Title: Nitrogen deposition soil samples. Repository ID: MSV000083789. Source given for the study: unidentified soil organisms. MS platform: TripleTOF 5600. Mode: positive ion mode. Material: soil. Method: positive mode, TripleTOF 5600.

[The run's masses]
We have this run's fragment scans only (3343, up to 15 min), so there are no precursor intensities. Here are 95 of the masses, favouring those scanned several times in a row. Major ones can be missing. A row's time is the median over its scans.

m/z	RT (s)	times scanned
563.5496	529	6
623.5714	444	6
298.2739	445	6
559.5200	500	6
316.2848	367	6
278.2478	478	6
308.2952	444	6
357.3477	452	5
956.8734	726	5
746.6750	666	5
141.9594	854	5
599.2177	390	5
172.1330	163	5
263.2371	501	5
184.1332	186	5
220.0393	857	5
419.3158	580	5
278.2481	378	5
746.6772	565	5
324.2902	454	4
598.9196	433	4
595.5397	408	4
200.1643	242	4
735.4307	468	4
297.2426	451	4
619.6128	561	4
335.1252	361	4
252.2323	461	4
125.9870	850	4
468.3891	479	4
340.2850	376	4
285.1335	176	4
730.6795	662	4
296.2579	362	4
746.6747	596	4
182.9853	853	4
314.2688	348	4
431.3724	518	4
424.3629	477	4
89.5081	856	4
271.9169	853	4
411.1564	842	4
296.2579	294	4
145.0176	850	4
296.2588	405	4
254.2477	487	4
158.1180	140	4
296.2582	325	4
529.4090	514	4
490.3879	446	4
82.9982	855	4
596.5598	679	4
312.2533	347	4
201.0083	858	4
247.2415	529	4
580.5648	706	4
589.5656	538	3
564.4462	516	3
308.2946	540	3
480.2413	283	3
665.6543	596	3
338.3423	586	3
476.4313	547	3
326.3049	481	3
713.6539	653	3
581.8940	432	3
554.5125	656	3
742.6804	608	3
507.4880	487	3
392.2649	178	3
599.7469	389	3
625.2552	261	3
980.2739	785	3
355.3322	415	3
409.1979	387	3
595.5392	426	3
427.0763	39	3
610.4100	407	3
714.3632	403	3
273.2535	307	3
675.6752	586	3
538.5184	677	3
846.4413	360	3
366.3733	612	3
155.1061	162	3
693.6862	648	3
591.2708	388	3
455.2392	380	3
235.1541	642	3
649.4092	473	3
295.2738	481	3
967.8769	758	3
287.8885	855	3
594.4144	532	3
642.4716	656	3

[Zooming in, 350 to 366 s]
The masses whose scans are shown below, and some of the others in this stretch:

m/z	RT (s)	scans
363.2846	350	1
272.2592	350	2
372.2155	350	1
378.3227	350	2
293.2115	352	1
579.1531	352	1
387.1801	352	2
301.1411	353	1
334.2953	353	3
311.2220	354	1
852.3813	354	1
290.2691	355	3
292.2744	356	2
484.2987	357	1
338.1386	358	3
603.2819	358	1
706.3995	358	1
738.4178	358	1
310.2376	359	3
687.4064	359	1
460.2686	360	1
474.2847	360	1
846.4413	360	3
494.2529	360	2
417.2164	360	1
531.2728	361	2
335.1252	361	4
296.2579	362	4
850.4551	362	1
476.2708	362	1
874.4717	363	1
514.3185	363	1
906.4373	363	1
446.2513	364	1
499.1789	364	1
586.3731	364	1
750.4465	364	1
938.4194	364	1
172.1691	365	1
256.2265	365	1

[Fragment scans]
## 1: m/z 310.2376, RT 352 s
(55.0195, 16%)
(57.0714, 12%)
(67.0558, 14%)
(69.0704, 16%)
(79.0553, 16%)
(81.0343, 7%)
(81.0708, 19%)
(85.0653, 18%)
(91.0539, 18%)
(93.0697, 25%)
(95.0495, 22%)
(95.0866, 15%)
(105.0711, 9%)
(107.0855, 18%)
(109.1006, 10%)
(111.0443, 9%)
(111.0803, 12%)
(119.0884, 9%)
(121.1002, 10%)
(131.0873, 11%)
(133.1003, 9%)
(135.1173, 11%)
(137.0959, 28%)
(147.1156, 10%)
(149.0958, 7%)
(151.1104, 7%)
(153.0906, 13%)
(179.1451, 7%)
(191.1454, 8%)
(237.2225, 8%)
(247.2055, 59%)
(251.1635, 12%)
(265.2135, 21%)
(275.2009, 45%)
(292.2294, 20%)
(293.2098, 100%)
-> The ion is C18H32NO3+. Estimated probability 0.99.
Fragment ions:
- 69.0704: C5H9+
- 79.0553: C6H7+
- 81.0343: C5H5O+
- 81.0708: C6H9+
- 85.0653: C5H9O+
- 91.0539: C7H7+
- 93.0697: C7H9+
- 95.0495: C6H7O+
- 95.0866: C7H11+
- 107.0855: C8H11+
- 109.1006: C8H13+
- 111.0443: C6H7O2+
- 111.0803: C7H11O+
- 121.1002: C9H13+
- 133.1003: C10H13+
- 135.1173: C10H15+
- 137.0959: C9H13O+
- 149.0958: C10H13O+
- 153.0906: C9H13O2+
- 237.2225: C16H29O+ loss of C2H3NO2
- 247.2055: C17H27O+ loss of CH5NO2
- 251.1635: C15H23O3+ loss of C3H9N
- 275.2009: C18H27O2+ loss of H2O + NH3
- 292.2294: C18H30NO2+ loss of H2O
- 293.2098: C18H29O3+ loss of NH3

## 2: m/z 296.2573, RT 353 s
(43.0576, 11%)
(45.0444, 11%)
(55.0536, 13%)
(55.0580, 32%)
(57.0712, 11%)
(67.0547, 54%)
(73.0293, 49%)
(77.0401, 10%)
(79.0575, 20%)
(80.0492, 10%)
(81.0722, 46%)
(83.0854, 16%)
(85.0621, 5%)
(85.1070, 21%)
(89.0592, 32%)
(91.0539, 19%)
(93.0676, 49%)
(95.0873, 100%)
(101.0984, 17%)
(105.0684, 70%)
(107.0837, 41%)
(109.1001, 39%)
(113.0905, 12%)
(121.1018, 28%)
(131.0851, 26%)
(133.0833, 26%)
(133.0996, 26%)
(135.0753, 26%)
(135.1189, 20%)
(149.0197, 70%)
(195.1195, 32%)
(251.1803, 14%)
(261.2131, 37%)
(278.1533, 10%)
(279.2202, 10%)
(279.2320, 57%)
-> Ion formula probably C18H34NO2+. Some main peaks are unassigned, so the spectrum may be mixed.

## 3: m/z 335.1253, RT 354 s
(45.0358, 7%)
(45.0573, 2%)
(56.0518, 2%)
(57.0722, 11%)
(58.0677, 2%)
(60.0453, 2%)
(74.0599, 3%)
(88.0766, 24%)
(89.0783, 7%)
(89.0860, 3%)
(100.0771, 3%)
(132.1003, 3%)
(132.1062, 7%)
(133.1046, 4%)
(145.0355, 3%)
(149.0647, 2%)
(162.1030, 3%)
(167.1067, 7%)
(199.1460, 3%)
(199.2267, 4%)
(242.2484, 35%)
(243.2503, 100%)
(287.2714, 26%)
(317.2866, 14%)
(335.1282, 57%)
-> The ion is C19H20NaO4+. This ion alone may not settle the call.

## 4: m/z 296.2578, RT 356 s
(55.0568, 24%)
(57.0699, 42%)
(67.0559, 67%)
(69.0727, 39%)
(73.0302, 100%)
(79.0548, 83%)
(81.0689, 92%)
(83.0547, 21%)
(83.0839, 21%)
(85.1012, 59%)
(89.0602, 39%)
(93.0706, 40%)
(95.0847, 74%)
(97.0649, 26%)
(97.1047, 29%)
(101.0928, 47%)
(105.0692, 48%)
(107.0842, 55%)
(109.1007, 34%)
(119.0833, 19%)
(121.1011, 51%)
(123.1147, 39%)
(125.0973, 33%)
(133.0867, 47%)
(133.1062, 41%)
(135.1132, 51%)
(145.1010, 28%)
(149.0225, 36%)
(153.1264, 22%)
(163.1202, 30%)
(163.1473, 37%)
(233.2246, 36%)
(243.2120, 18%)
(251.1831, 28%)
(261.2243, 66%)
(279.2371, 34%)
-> By mass alone: 125.0973 C8H13O+, 121.1011 C9H13+, 109.1007 C8H13+, 93.0706 C7H9+, 89.0602 C4H9O2+, 85.1012 C6H13+, 79.0548 C6H7+, 57.0699 C4H9+. No formula scored well. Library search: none.

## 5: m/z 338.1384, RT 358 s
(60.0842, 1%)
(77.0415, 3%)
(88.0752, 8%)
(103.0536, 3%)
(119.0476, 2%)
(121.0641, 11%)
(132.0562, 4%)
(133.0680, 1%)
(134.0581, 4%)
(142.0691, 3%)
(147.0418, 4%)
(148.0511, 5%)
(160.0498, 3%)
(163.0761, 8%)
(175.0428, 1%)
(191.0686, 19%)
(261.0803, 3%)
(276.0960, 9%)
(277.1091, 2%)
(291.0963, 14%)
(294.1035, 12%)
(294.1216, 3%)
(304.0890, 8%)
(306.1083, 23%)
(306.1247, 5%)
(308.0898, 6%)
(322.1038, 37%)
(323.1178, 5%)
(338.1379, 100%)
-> The ion is C20H20NO4+.

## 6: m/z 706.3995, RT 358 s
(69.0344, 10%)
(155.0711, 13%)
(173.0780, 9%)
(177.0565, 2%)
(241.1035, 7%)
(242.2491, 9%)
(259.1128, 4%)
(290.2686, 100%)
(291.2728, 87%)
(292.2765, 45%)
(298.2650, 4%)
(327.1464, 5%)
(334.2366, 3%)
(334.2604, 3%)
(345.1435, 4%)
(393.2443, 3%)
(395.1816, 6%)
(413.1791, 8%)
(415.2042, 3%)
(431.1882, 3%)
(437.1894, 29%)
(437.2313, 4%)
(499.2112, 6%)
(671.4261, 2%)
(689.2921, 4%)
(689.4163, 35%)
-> By mass alone: 155.0711 C8H11O3+, 69.0344 C4H5O+. No formula scored well. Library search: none.

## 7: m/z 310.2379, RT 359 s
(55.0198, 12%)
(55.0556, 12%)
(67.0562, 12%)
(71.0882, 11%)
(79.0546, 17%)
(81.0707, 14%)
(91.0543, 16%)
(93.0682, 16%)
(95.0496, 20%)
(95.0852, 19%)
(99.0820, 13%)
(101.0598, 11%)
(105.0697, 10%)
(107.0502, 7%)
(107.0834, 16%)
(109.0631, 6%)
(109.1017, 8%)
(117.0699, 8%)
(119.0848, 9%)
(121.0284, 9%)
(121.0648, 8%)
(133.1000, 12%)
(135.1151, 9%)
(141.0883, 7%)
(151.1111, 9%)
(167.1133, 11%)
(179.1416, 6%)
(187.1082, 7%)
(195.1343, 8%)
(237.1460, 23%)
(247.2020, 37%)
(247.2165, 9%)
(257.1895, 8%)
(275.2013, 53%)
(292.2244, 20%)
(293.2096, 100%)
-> Ion formula probably C18H32NO3+. This ion alone may not settle the call. Estimated probability 0.76.
Fragment ions:
- 79.0546: C6H7+
- 81.0707: C6H9+
- 91.0543: C7H7+
- 95.0496: C6H7O+
- 95.0852: C7H11+
- 101.0598: C5H9O2+
- 105.0697: C8H9+
- 107.0502: C7H7O+
- 109.1017: C8H13+
- 117.0699: C9H9+
- 119.0848: C9H11+
- 121.0284: C7H5O2+
- 121.0648: C8H9O+
- 151.1111: C10H15O+
- 257.1895: C18H25O+ loss of 2 H2O + NH3
- 275.2013: C18H27O2+ loss of H2O + NH3
- 293.2096: C18H29O3+ loss of NH3

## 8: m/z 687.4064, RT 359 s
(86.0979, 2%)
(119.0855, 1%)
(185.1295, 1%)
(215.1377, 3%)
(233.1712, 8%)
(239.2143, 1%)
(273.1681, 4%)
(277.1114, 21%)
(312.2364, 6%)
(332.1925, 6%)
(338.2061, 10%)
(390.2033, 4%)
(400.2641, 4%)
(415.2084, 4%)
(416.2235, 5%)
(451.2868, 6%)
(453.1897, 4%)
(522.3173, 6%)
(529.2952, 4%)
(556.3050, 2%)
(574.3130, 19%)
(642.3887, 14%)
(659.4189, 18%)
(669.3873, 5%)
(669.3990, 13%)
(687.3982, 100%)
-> Precursor loses H2O to 669.3990, CH3NO to 642.3887. No formula scored well. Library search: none.

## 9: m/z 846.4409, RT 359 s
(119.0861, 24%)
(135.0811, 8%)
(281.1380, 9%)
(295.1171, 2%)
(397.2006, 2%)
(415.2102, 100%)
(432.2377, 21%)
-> By mass alone: 135.0811 C9H11O+, 119.0861 C9H11+. No formula scored well. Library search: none.

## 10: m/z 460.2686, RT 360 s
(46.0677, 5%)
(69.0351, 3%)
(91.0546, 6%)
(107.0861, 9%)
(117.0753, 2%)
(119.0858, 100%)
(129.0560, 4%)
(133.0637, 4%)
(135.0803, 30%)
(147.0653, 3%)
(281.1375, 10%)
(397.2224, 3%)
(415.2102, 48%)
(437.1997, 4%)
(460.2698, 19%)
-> Precursor loses C2H7N to 415.2102. By mass alone: 119.0858 C9H11+, 107.0861 C8H11+, 91.0546 C7H7+. Candidate ion formulas, none certain: C26H38NO6+, score 0.44. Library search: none.

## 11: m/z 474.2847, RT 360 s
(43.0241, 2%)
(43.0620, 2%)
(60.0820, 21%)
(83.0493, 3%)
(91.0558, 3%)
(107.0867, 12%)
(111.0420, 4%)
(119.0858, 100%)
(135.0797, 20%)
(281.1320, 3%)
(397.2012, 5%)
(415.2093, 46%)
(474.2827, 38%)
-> Precursor loses C3H9N to 415.2093. By mass alone: 119.0858 C9H11+, 107.0867 C8H11+. No formula scored well. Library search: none.

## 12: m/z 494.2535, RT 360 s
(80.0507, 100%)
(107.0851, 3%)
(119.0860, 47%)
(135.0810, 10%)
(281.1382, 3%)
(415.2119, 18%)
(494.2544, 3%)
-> By mass alone: 135.0810 C9H11O+, 119.0860 C9H11+. No formula scored well. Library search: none.

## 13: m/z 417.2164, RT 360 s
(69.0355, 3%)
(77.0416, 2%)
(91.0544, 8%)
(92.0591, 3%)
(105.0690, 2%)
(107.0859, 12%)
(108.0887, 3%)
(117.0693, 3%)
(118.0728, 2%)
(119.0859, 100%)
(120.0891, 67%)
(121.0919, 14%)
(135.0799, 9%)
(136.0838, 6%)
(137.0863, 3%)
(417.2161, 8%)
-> By mass alone: 119.0859 C9H11+, 107.0859 C8H11+, 91.0544 C7H7+. Candidate ion formulas, none certain: C26H29N2O3+, score 0.28. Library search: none.

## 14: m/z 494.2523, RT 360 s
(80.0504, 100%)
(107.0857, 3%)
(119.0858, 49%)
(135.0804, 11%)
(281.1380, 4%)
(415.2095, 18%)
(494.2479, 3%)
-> By mass alone: 119.0858 C9H11+, 80.0504 C5H6N+. Candidate ion formulas, none certain: C29H36NO6+, score 0.38. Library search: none.

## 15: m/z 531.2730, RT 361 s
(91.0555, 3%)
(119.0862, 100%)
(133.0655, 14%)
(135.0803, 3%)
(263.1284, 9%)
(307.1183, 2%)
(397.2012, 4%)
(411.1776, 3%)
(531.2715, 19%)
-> By mass alone: 119.0862 C9H11+. Candidate ion formulas, none certain: C26H44O9P+, score 0.39. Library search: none.

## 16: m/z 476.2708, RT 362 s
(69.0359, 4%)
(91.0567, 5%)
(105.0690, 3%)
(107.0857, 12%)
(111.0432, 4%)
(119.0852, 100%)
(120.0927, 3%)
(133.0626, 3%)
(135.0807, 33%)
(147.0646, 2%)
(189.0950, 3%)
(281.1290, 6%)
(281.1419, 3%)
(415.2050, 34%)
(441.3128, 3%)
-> By mass alone: 119.0852 C9H11+, 107.0857 C8H11+. No formula scored well. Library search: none.

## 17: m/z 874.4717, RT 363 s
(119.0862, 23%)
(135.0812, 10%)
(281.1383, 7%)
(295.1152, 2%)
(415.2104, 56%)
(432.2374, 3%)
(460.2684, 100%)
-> Ion C50H68NO12+, likely [2M+NH4]+ of C25H32O6; structure open. This ion alone may not settle the call. Estimated probability 0.83.
Fragment ions:
- 119.0862: C9H11+
- 135.0812: C9H11O+
- 281.1383: C15H21O5+
- 415.2104: C24H31O6+
- 460.2684: C26H38NO6+

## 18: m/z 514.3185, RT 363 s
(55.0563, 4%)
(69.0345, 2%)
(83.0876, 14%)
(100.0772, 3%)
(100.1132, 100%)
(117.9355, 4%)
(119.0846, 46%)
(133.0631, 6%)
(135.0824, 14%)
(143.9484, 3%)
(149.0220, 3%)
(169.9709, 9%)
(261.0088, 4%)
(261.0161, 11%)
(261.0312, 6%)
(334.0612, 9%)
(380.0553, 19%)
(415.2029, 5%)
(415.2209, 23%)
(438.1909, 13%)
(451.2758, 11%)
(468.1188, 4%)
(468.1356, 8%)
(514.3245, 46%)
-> Ion formula probably C30H44NO6+. A better scan would help confirm this. Estimated probability 0.79.
Fragment ions:
- 100.1132: C6H14N+
- 119.0846: C9H11+

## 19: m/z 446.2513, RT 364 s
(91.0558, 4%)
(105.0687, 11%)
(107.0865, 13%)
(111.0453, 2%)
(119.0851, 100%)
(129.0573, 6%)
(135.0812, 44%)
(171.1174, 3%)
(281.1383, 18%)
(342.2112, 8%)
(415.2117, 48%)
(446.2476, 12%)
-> Elutes with scan 17, and the two masses fit one molecule, C25H32O6, as [2M+NH4]+ there and [M+NH4]+ here. So this ion is probably C25H36NO6+.
Fragment ions:
- 107.0865: C8H11+
- 119.0851: C9H11+
- 135.0812: C9H11O+
- 281.1383: C15H21O5+
- 415.2117: C24H31O6+ loss of CH5N
Structure candidates for C25H32O6 [M+NH4]+, most likely first:
- Cc1ccc(C2OC(C(O)CO)C3OC(c4ccc(C)c(C)c4)OC(C)C3O2)cc1C 0.13
- Cc1ccc(C2OC3COC(c4ccc(C(C)C)cc4)OC3C(C(O)CO)O2)cc1C 0.09
- Cc1ccc(C2OCC3OC(c4ccc(C(C)C)cc4)OC(C(O)CO)C3O2)cc1C 0.05
- none of these 0.73

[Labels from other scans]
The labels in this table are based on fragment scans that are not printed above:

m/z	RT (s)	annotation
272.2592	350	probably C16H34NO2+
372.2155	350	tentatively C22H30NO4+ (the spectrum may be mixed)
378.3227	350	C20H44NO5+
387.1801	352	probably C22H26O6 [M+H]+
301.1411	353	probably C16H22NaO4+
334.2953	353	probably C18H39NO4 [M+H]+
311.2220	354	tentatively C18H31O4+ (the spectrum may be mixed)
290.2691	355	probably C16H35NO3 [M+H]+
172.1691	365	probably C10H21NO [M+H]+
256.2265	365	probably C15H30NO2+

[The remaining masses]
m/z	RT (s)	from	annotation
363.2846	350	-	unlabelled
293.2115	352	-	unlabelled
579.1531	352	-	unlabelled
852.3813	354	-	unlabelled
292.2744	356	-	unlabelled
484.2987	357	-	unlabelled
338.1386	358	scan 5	probably C20H20NO4+
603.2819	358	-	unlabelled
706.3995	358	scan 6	unlabelled
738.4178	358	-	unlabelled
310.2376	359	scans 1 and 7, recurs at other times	C18H32NO3+ (perhaps background, or a peak's tail)
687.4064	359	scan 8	unlabelled
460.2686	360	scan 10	unlabelled
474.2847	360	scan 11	unlabelled
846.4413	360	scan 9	unlabelled
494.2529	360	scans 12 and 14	unlabelled
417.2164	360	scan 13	unlabelled
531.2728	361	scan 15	unlabelled
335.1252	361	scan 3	probably C19H20NaO4+
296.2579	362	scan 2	tentatively C18H34NO2+ (the spectrum may be mixed)
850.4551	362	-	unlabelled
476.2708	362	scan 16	unlabelled
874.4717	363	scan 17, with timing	probably [2M+NH4]+ of the molecule that gives 446.2513 (C25H32O6)
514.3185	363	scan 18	tentatively C30H44NO6+
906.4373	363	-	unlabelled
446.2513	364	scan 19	probably C25H32O6 [M+NH4]+
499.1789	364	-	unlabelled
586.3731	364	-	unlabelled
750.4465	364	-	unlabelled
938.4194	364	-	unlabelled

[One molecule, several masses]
- At 364 s, 2 masses probably come from one molecule, C25H32O6: 446.2513 [M+NH4]+ and 874.4717 [2M+NH4]+.